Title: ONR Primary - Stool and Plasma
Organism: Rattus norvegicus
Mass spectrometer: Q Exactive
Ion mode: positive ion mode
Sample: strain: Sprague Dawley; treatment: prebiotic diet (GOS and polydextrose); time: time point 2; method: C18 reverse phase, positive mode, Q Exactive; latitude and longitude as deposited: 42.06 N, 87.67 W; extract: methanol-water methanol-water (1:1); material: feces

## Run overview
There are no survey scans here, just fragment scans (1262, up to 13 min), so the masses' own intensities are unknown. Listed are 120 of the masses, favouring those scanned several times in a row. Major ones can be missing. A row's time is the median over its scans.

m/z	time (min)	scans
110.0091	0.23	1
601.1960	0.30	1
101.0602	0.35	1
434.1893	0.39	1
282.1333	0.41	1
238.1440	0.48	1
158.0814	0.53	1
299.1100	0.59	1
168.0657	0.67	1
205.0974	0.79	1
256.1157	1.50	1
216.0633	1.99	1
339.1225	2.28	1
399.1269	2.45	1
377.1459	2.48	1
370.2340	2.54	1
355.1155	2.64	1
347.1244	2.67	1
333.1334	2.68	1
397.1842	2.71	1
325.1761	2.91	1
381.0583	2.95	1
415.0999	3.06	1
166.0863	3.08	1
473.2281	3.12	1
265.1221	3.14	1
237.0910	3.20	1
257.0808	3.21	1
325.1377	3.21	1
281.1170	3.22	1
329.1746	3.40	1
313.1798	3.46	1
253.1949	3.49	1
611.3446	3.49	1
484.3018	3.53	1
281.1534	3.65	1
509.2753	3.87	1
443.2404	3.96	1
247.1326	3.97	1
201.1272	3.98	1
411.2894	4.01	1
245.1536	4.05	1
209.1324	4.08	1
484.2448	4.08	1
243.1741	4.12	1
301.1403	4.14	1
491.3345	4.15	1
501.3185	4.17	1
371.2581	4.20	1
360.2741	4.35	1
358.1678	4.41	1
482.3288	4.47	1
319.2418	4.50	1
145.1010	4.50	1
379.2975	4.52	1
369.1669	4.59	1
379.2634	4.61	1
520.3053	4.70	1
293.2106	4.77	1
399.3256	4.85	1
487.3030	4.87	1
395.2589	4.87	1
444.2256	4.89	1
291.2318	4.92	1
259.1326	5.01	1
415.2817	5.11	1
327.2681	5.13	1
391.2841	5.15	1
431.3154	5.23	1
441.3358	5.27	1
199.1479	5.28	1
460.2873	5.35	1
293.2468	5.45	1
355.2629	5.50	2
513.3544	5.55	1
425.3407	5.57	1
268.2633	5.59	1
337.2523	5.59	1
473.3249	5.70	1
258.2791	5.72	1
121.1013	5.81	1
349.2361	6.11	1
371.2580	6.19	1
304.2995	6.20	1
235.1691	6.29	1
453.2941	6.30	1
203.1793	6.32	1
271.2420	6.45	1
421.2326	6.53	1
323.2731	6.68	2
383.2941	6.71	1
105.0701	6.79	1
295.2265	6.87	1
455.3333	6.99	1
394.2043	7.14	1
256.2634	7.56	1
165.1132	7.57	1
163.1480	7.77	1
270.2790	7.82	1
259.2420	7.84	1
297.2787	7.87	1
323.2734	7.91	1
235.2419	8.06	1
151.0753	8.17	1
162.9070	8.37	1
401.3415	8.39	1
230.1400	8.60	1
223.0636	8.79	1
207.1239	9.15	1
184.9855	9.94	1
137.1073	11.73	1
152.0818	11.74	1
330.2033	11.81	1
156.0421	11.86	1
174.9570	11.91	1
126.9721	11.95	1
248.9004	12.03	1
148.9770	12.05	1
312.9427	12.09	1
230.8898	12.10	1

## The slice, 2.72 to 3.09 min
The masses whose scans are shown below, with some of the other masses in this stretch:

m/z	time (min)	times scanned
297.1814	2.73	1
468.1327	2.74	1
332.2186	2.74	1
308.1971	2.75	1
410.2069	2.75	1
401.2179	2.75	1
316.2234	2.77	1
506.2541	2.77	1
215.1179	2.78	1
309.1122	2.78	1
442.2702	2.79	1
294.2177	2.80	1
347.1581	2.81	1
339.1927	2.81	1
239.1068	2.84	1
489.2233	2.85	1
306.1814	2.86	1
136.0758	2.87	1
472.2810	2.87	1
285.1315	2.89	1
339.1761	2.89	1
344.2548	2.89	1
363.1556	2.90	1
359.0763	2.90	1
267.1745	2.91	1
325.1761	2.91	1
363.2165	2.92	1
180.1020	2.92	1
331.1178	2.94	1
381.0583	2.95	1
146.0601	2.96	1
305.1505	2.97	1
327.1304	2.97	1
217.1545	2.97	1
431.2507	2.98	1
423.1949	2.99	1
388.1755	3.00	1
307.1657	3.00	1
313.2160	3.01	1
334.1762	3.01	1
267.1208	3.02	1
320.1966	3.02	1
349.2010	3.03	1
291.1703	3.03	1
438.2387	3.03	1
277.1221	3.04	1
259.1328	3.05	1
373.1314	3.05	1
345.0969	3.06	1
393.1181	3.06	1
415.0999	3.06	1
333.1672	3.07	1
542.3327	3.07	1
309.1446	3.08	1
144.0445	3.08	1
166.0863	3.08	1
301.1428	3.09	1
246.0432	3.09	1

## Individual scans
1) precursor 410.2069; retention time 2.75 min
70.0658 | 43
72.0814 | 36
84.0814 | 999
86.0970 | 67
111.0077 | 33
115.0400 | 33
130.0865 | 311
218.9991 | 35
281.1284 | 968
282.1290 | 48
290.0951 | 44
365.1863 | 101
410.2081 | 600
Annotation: Formula C23H27N3O4 ([M+H]+), rings plus double bonds: 12. No structure assigned.
Assigned peaks:
  410.2081 = C23H28N3O4+ precursor
  365.1863 = C22H25N2O3+ (CH3NO lost)
  281.1284 = C17H17N2O2+
  130.0865 = C6H12NO2+
  86.0970 = C5H12N+
  84.0814 = C5H10N+
  70.0658 = C4H8N+

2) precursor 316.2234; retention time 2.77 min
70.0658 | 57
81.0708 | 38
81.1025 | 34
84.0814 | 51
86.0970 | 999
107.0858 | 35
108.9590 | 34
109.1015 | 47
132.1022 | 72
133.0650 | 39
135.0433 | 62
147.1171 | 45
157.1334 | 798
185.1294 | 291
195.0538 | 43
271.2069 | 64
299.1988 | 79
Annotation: Likely formula C15H29N3O4 ([M+H]+, ion C15H30N3O4+). Confidence 0.97.
Ranked candidates for C15H29N3O4 [M+H]+:
  Ala-Ile-Ile, CCC(C)C(NC(=O)C(NC(=O)C(C)N)C(C)CC)C(=O)O, p=0.08
  Ala-Ile-Leu, CCC(C)C(NC(=O)C(C)N)C(=O)NC(CC(C)C)C(=O)O, p=0.06
  Ala-Leu-Ile, CCC(C)C(NC(=O)C(CC(C)C)NC(=O)C(C)N)C(=O)O, p=0.05
  Ala-Leu-Leu, CC(C)CC(NC(=O)C(CC(C)C)NC(=O)C(C)N)C(=O)O, p=0.03
  none of these, p=0.78
Assigned peaks:
  185.1294 = C9H17N2O2+
  157.1334 = C8H17N2O+
  147.1171 = C11H15+
  132.1022 = C6H14NO2+
  109.1015 = C8H13+
  86.0970 = C5H12N+
  84.0814 = C5H10N+
  70.0658 = C4H8N+

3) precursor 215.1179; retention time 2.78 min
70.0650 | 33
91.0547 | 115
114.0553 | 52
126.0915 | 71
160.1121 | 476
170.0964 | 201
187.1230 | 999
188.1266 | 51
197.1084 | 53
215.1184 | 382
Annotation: Ion formula C13H15N2O+; adduct and structure open. Confidence 0.97.
Assigned peaks:
  215.1184 = C13H15N2O+ precursor
  197.1084 = C13H13N2+ (H2O lost)
  187.1230 = C12H15N2+ (CO lost)
  170.0964 = C12H12N+ (CH3NO lost)
  160.1121 = C11H14N+ (C2HNO lost)
  126.0915 = C7H12NO+ (C6H3N lost)
  91.0547 = C7H7+

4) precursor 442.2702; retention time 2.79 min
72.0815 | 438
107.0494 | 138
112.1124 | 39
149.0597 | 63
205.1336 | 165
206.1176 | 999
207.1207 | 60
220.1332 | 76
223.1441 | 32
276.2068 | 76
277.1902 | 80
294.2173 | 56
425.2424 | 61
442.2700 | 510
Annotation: Likely formula C25H35N3O4 ([M+H]+, ion C25H36N3O4+). Confidence 0.97.
Ranked candidates for C25H35N3O4 [M+H]+:
  NCCCCN(CCCNC(=O)CCc1ccc(O)cc1)C(=O)CCc1ccc(O)cc1 (in silico), p=0.17
  O=C(CCc1ccc(O)cc1)NCCCCNCCCNC(=O)CCc1ccc(O)cc1 (in silico), p=0.03
  none of these, p=0.80
Assigned peaks:
  442.2700 = C25H36N3O4+ precursor
  294.2173 = C16H28N3O2+
  276.2068 = C16H26N3O+
  220.1332 = C13H18NO2+
  206.1176 = C12H16NO2+
  205.1336 = C12H17N2O+
  149.0597 = C9H9O2+
  107.0494 = C7H7O+
  72.0815 = C4H10N+

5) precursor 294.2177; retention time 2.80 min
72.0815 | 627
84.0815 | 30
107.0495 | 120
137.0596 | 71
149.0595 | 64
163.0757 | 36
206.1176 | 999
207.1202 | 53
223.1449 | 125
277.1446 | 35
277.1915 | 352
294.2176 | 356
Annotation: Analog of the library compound (NCCCCNCCCNC(=O)C=Cc1ccccc1); mass difference +18.0106, +H2O. (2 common, 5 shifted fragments) Ion formula C16H28N3O2+. Suggests water added: a hydrated form, or a less dehydrated ion of the same compound. The scaffold is a hypothesis.
Assigned peaks:
  294.2176 = C16H28N3O2+ precursor
  277.1915 = C16H25N2O2+ (NH3 lost)
  223.1449 = C12H19N2O2+ (C4H9N lost)
  206.1176 = C12H16NO2+ (C4H12N2 lost)
  149.0595 = C9H9O2+
  72.0815 = C4H10N+

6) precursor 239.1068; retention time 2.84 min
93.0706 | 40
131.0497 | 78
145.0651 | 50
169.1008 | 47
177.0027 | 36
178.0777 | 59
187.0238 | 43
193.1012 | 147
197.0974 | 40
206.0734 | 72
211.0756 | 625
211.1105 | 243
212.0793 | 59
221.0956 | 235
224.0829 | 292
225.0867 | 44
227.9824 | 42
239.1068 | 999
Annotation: Ion formula C16H15O2+; adduct and structure open. Confidence 1.00.
Assigned peaks:
  239.1068 = C16H15O2+ precursor
  224.0829 = C15H12O2+•
  221.0956 = C16H13O+ (H2O lost)
  211.0756 = C14H11O2+ (C2H4 lost)
  206.0734 = C15H10O+•
  197.0974 = C14H13O+ (C2H2O lost)
  193.1012 = C15H13+ (CH2O2 lost)
  169.1008 = C13H13+ (C3H2O2 lost)
  145.0651 = C10H9O+ (C6H6O lost)
  131.0497 = C9H7O+
  93.0706 = C7H9+

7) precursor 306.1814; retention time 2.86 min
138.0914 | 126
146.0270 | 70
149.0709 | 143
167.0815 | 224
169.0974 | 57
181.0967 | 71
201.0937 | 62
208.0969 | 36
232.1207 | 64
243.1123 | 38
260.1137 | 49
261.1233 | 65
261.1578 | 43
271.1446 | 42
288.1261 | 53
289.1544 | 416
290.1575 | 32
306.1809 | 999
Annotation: Tentative composition C16H24N3O3+. Confidence 0.86.
Assigned peaks:
  306.1809 = C16H24N3O3+ precursor
  289.1544 = C16H21N2O3+ (NH3 lost)
  271.1446 = C16H19N2O2+ (H2O + NH3 lost)
  261.1233 = C14H17N2O3+ (C2H7N lost)
  243.1123 = C14H15N2O2+
  232.1207 = C13H16N2O2+•
  208.0969 = C11H14NO3+ (C5H10N2 lost)
  181.0967 = C9H13N2O2+
  169.0974 = C8H13N2O2+
  167.0815 = C8H11N2O2+
  149.0709 = C8H9N2O+
  138.0914 = C8H12NO+

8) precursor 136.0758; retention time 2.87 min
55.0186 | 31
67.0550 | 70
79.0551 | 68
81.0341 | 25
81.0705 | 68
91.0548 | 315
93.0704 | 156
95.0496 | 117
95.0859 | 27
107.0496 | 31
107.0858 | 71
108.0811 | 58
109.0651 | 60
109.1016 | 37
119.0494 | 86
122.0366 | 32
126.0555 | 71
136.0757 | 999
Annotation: Ion formula C8H10NO+; adduct and structure open. Possibly formed in the source. Confidence 1.00.
Assigned peaks:
  136.0757 = C8H10NO+ precursor
  119.0494 = C8H7O+ (NH3 lost)
  109.0651 = C7H9O+ (HCN lost)
  108.0811 = C7H10N+ (CO lost)
  107.0496 = C7H7O+ (CH3N lost)
  95.0496 = C6H7O+ (C2H3N lost)
  93.0704 = C7H9+ (HNCO lost)
  91.0548 = C7H7+ (CH3NO lost)
  81.0705 = C6H9+ (C2HNO lost)
  81.0341 = C5H5O+ (C3H5N lost)
  79.0551 = C6H7+ (C2H3NO lost)
  67.0550 = C5H7+ (C3H3NO lost)
  55.0186 = C3H3O+ (C5H7N lost)

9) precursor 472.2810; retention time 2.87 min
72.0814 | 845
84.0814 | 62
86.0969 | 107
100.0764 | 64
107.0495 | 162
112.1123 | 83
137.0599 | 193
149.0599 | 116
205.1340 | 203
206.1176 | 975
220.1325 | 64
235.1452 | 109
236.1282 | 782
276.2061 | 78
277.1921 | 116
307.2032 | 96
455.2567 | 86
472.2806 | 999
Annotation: Likely formula C26H37N3O5 ([M+H]+, ion C26H38N3O5+). Confidence 0.93.
Ranked candidates for C26H37N3O5 [M+H]+:
  COc1cc(CCC(=O)NCCCN(CCCCN)C(=O)CCc2ccc(O)cc2)ccc1O (in silico), p=0.12
  COc1cc(CCC(=O)N(CCCCN)CCCNC(=O)CCc2ccc(O)cc2)ccc1O (in silico), p=0.05
  none of these, p=0.83
Assigned peaks:
  472.2806 = C26H38N3O5+ precursor
  307.2032 = C17H27N2O3+
  277.1921 = C16H25N2O2+
  236.1282 = C13H18NO3+
  235.1452 = C13H19N2O2+
  206.1176 = C12H16NO2+
  205.1340 = C12H17N2O+
  149.0599 = C9H9O2+
  137.0599 = C8H9O2+
  112.1123 = C7H14N+
  107.0495 = C7H7O+
  100.0764 = C5H10NO+
  86.0969 = C5H12N+
  84.0814 = C5H10N+
  72.0814 = C4H10N+

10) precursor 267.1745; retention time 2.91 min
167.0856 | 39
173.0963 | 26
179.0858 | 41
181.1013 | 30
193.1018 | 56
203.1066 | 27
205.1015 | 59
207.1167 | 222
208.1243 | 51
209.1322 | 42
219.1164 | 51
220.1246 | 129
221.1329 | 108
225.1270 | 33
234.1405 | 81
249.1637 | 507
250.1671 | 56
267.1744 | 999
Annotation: Ion formula C19H23O+; adduct and structure open. Confidence 0.99.
Assigned peaks:
  267.1744 = C19H23O+ precursor
  249.1637 = C19H21+ (H2O lost)
  234.1405 = C18H18+•
  225.1270 = C16H17O+ (C3H6 lost)
  221.1329 = C17H17+ (C2H6O lost)
  220.1246 = C17H16+•
  219.1164 = C17H15+
  209.1322 = C16H17+ (C3H6O lost)
  208.1243 = C16H16+•
  207.1167 = C16H15+ (C3H8O lost)
  205.1015 = C16H13+
  193.1018 = C15H13+ (C4H10O lost)
  181.1013 = C14H13+ (C5H10O lost)
  179.0858 = C14H11+ (C5H12O lost)
  173.0963 = C12H13O+ (C7H10 lost)
  167.0856 = C13H11+

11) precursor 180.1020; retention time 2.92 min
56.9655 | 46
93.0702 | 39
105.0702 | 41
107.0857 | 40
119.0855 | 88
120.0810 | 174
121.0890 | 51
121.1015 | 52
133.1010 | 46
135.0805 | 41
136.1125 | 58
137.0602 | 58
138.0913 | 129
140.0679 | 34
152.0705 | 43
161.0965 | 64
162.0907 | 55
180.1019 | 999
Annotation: Ion formula C10H14NO2+; adduct and structure open. Confidence 0.99.
Assigned peaks:
  180.1019 = C10H14NO2+ precursor
  162.0907 = C10H12NO+ (H2O lost)
  152.0705 = C8H10NO2+ (C2H4 lost)
  138.0913 = C8H12NO+ (C2H2O lost)
  137.0602 = C8H9O2+ (C2H5N lost)
  136.1125 = C9H14N+ (CO2 lost)
  135.0805 = C9H11O+ (CH3NO lost)
  121.1015 = C9H13+ (CHNO2 lost)
  121.0890 = C8H11N+•
  120.0810 = C8H10N+ (C2H4O2 lost)
  119.0855 = C9H11+ (CH3NO2 lost)
  107.0857 = C8H11+ (C2H3NO2 lost)
  105.0702 = C8H9+ (C2H5NO2 lost)
  93.0702 = C7H9+ (C3H5NO2 lost)

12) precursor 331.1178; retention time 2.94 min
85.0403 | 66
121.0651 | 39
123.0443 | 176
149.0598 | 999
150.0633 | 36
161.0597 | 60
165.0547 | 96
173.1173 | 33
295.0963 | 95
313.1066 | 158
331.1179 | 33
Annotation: Likely formula C18H18O6 ([M+H]+, ion C18H19O6+). Confidence 0.98. Class: Furanoid lignans.
Ranked candidates for C18H18O6 [M+H]+:
  3,4-bis[(3,4-dihydroxyphenyl)methyl]oxolan-2-one, O=C1OCC(Cc2ccc(O)c(O)c2)C1Cc1ccc(O)c(O)c1, p=0.13
  O=C1OCC(Cc2cc(O)cc(O)c2)C1Cc1cc(O)cc(O)c1 (in silico), p=0.06
  none of these, p=0.81
Assigned peaks:
  331.1179 = C18H19O6+ precursor
  313.1066 = C18H17O5+ (H2O lost)
  295.0963 = C18H15O4+ (2 H2O lost)
  165.0547 = C9H9O3+
  161.0597 = C10H9O2+
  149.0598 = C9H9O2+
  123.0443 = C7H7O2+

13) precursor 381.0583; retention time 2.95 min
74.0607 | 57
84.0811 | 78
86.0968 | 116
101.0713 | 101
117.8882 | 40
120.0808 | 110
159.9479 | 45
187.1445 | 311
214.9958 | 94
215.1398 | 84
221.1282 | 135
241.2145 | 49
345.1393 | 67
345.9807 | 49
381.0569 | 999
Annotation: Low-mass fragments fit 120.0808 C8H10N+, 101.0713 C4H9N2O+, 86.0968 C5H12N+, 84.0811 C5H10N+, 74.0607 C3H8NO+. Possible markers: 120.0808 (phenylalanine immonium), 86.0968 (leucine or isoleucine immonium), 84.0811 (lysine or pipecolate immonium). Formula: undetermined. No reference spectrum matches.

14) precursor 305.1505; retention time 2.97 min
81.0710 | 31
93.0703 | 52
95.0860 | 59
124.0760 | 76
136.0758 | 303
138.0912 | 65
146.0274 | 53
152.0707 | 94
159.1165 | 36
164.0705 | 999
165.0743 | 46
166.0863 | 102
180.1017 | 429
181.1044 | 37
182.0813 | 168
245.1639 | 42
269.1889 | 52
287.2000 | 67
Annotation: Ion formula C16H21N2O4+; adduct and structure open. Confidence 1.00. Class: Pyridines and derivatives.
Assigned peaks:
  182.0813 = C9H12NO3+
  180.1017 = C10H14NO2+
  166.0863 = C9H12NO2+
  164.0705 = C9H10NO2+
  152.0707 = C8H10NO2+
  138.0912 = C8H12NO+
  136.0758 = C8H10NO+
  124.0760 = C7H10NO+
  95.0860 = C7H11+
  93.0703 = C7H9+

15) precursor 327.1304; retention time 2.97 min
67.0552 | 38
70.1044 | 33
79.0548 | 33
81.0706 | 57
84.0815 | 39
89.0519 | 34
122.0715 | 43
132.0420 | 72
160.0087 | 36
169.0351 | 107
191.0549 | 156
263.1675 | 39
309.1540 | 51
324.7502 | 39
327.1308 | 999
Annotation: Likely formula C16H20N2O4 ([M+Na]+, ion C16H20N2NaO4+). Confidence 0.86. Class: Pyridines and derivatives. Another ion of the same compound would help confirm this.
Assigned peaks:
  327.1308 = C16H20N2NaO4+ precursor
  191.0549 = C8H10NNaO3+•
  132.0420 = C6H7NNaO+
  84.0815 = C5H10N+
  81.0706 = C6H9+
  79.0548 = C6H7+
  67.0552 = C5H7+

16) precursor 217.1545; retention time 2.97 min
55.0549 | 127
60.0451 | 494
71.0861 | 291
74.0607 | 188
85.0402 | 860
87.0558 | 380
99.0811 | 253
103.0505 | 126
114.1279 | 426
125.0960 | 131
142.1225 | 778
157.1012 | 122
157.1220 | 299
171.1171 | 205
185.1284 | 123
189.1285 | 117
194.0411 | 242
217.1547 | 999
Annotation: Level 3: related to the [M+NH4]+ ion of prima-1, O=C1C2CCN(CC2)C1(CO)CO, with +CH2 (+14.0157 Da). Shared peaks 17, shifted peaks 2. That gives C10H17NO3 ([M+NH4]+). The link is tentative.
Assigned peaks:
  217.1547 = C10H21N2O3+ precursor
  185.1284 = C9H17N2O2+ (CH4O lost)
  157.1220 = C9H17O2+ (CH4N2O lost)
  142.1225 = C8H16NO+ (C2H5NO2 lost)
  125.0960 = C8H13O+ (C2H8N2O2 lost)
  114.1279 = C7H16N+
  103.0505 = C3H7N2O2+
  99.0811 = C6H11O+
  87.0558 = C3H7N2O+
  85.0402 = C3H5N2O+
  74.0607 = C3H8NO+
  71.0861 = C5H11+
  60.0451 = C2H6NO+
  55.0549 = C4H7+

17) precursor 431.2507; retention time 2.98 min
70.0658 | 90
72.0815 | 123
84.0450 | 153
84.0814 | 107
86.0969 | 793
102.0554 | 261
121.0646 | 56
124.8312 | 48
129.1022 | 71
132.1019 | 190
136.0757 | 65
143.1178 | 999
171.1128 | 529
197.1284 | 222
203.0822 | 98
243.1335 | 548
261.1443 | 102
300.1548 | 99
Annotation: Likely formula C19H34N4O7 ([M+H]+, ion C19H35N4O7+). Confidence 0.98. Class: Polypeptides.
Assigned peaks:
  300.1548 = C13H22N3O5+
  261.1443 = C11H21N2O5+
  243.1335 = C11H19N2O4+
  203.0822 = C11H11N2O2+
  197.1284 = C10H17N2O2+
  171.1128 = C8H15N2O2+
  143.1178 = C7H15N2O+
  136.0757 = C8H10NO+
  132.1019 = C6H14NO2+
  129.1022 = C6H13N2O+
  121.0646 = C8H9O+
  102.0554 = C4H8NO2+
  86.0969 = C5H12N+
  84.0814 = C5H10N+
  84.0450 = C4H6NO+
  72.0815 = C4H10N+
  70.0658 = C4H8N+

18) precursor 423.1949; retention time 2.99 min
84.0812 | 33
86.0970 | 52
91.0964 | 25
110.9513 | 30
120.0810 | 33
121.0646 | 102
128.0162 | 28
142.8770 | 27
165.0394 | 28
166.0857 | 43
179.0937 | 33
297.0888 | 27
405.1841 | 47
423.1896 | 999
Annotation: Neutral losses: H2O to 405.1841. Low-mass fragments fit 120.0810 C8H10N+, 86.0970 C5H12N+, 84.0812 C5H10N+. Possible markers: 120.0810 (phenylalanine immonium), 86.0970 (leucine or isoleucine immonium), 84.0812 (lysine or pipecolate immonium). Formula: undetermined. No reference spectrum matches.

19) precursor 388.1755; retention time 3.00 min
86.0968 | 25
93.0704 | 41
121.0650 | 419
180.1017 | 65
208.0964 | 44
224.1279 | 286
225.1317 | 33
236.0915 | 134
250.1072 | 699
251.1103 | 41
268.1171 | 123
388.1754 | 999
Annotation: Ion formula C21H26NO6+; adduct and structure open. Confidence 0.90.
Assigned peaks:
  388.1754 = C21H26NO6+ precursor
  250.1072 = C13H16NO4+
  236.0915 = C12H14NO4+
  224.1279 = C12H18NO3+
  208.0964 = C11H14NO3+
  180.1017 = C10H14NO2+
  121.0650 = C8H9O+
  93.0704 = C7H9+

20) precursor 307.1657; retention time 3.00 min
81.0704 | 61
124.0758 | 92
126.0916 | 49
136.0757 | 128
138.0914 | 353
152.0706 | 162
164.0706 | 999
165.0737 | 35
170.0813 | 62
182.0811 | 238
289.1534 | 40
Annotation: Ion formula C16H23N2O4+; adduct and structure open. Confidence 0.99.
Assigned peaks:
  182.0811 = C9H12NO3+
  170.0813 = C8H12NO3+
  164.0706 = C9H10NO2+
  152.0706 = C8H10NO2+
  138.0914 = C8H12NO+
  136.0757 = C8H10NO+
  126.0916 = C7H12NO+
  124.0758 = C7H10NO+
  81.0704 = C6H9+

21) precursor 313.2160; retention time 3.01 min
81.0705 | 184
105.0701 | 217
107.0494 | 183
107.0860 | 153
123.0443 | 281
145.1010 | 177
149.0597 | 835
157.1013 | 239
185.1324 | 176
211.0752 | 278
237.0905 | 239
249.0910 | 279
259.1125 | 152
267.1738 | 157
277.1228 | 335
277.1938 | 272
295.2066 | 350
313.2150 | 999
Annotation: Ion formula C21H29O2+; adduct and structure open. Confidence 1.00.
Ranked candidates for C21H28O2 [M+H]+:
  dydrogesterone, CC(=O)C1CCC2C3C=CC4=CC(=O)CCC4(C)C3CCC12C, p=0.22
  CC(=O)C1CCC2C3C=CC4=CCC(=O)CC4(C)C3CCC12C, p=0.08
  C=C1C=C2C(C(C(C)=O)C1)C1CCCC=C1C1CCCCC21O, p=0.05
  none of these, p=0.65
Assigned peaks:
  313.2150 = C21H29O2+ precursor
  295.2066 = C21H27O+ (H2O lost)
  267.1738 = C19H23O+ (C2H6O lost)
  185.1324 = C14H17+
  157.1013 = C12H13+
  149.0597 = C9H9O2+
  145.1010 = C11H13+
  123.0443 = C7H7O2+
  107.0860 = C8H11+
  107.0494 = C7H7O+
  105.0701 = C8H9+
  81.0705 = C6H9+

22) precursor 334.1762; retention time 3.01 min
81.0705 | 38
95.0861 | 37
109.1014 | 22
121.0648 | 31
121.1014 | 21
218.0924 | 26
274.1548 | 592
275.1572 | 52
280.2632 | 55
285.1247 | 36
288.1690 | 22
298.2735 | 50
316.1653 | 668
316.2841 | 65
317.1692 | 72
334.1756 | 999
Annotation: Tentative composition C17H24N3O4+. Confidence 0.54.
Assigned peaks:
  334.1756 = C17H24N3O4+ precursor
  316.1653 = C17H22N3O3+ (H2O lost)
  285.1247 = C16H17N2O3+
  274.1548 = C15H20N3O2+ (C2H4O2 lost)
  121.0648 = C8H9O+
  95.0861 = C7H11+
  81.0705 = C6H9+

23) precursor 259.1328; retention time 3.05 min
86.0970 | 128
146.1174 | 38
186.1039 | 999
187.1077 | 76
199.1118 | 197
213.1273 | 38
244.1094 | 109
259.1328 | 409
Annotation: Formula only (level 4): ion C16H19O3+; adduct uncertain.
Assigned peaks:
  259.1328 = C16H19O3+ precursor
  244.1094 = C15H16O3+•
  199.1118 = C14H15O+ (C2H4O2 lost)
  186.1039 = C13H14O+•

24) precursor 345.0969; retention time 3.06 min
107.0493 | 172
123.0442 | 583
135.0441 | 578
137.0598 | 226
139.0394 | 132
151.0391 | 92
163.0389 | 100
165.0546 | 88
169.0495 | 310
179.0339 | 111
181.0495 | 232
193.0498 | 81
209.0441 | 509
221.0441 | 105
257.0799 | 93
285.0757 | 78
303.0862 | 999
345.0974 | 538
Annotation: Ion formula C18H17O7+; adduct and structure open. Confidence 0.99.
Assigned peaks:
  345.0974 = C18H17O7+ precursor
  303.0862 = C16H15O6+ (C2H2O lost)
  285.0757 = C16H13O5+ (C2H4O2 lost)
  221.0441 = C11H9O5+
  209.0441 = C10H9O5+
  193.0498 = C10H9O4+
  181.0495 = C9H9O4+
  179.0339 = C9H7O4+
  169.0495 = C8H9O4+
  165.0546 = C9H9O3+
  163.0389 = C9H7O3+
  151.0391 = C8H7O3+
  139.0394 = C7H7O3+
  137.0598 = C8H9O2+
  135.0441 = C8H7O2+
  123.0442 = C7H7O2+
  107.0493 = C7H7O+

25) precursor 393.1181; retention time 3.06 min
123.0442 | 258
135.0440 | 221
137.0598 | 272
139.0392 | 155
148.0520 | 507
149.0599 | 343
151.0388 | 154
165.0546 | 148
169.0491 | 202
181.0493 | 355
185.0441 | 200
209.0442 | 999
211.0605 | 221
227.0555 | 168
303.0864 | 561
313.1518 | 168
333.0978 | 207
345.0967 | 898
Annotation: Tentative composition C19H21O9+. Confidence 0.59.
Assigned peaks:
  345.0967 = C18H17O7+ (CH4O2 lost)
  333.0978 = C17H17O7+ (C2H4O2 lost)
  303.0864 = C16H15O6+ (C3H6O3 lost)
  227.0555 = C10H11O6+
  211.0605 = C10H11O5+
  209.0442 = C10H9O5+
  185.0441 = C8H9O5+
  181.0493 = C9H9O4+
  169.0491 = C8H9O4+
  165.0546 = C9H9O3+
  151.0388 = C8H7O3+
  149.0599 = C9H9O2+
  148.0520 = C9H8O2+•
  139.0392 = C7H7O3+
  137.0598 = C8H9O2+
  135.0440 = C8H7O2+
  123.0442 = C7H7O2+

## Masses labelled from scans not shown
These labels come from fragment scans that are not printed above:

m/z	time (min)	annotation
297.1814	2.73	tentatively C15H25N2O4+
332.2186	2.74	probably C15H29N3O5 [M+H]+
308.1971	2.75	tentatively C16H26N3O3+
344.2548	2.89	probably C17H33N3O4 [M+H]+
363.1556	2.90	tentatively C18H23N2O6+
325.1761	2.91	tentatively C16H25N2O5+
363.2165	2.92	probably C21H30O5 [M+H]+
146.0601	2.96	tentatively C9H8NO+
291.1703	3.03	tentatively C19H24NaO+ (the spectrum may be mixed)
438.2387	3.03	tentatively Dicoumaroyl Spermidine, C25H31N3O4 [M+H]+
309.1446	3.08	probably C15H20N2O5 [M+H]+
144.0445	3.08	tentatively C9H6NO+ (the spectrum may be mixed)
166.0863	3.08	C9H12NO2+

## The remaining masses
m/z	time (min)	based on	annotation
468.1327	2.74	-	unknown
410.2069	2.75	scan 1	probably C23H27N3O4 [M+H]+
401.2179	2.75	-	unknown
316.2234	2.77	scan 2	probably C15H29N3O4 [M+H]+
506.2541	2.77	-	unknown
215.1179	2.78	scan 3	C13H15N2O+
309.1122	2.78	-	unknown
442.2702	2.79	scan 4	probably C25H35N3O4 [M+H]+
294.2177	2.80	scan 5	C16H28N3O2+
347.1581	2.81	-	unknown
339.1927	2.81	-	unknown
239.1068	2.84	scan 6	C16H15O2+
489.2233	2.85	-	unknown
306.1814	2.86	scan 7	tentatively C16H24N3O3+
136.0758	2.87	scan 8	C8H10NO+
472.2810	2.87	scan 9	probably C26H37N3O5 [M+H]+
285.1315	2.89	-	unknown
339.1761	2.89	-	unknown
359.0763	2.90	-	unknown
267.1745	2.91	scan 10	C19H23O+
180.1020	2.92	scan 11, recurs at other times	C10H14NO2+ (perhaps background, or a peak's tail)
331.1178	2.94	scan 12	probably C18H18O6 [M+H]+
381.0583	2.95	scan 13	unknown
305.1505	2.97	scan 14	C16H21N2O4+
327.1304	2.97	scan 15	probably C16H20N2O4 [M+Na]+
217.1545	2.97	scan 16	probably C10H17NO3 [M+NH4]+
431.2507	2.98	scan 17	probably C19H34N4O7 [M+H]+
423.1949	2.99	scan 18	unknown
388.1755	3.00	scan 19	C21H26NO6+
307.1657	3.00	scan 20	C16H23N2O4+
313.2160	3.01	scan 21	C21H29O2+
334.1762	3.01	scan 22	tentatively C17H24N3O4+
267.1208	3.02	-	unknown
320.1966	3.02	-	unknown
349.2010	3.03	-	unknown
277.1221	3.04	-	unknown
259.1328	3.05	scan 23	C16H19O3+
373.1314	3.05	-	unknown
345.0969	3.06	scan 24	C18H17O7+
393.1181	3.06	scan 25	tentatively C19H21O9+
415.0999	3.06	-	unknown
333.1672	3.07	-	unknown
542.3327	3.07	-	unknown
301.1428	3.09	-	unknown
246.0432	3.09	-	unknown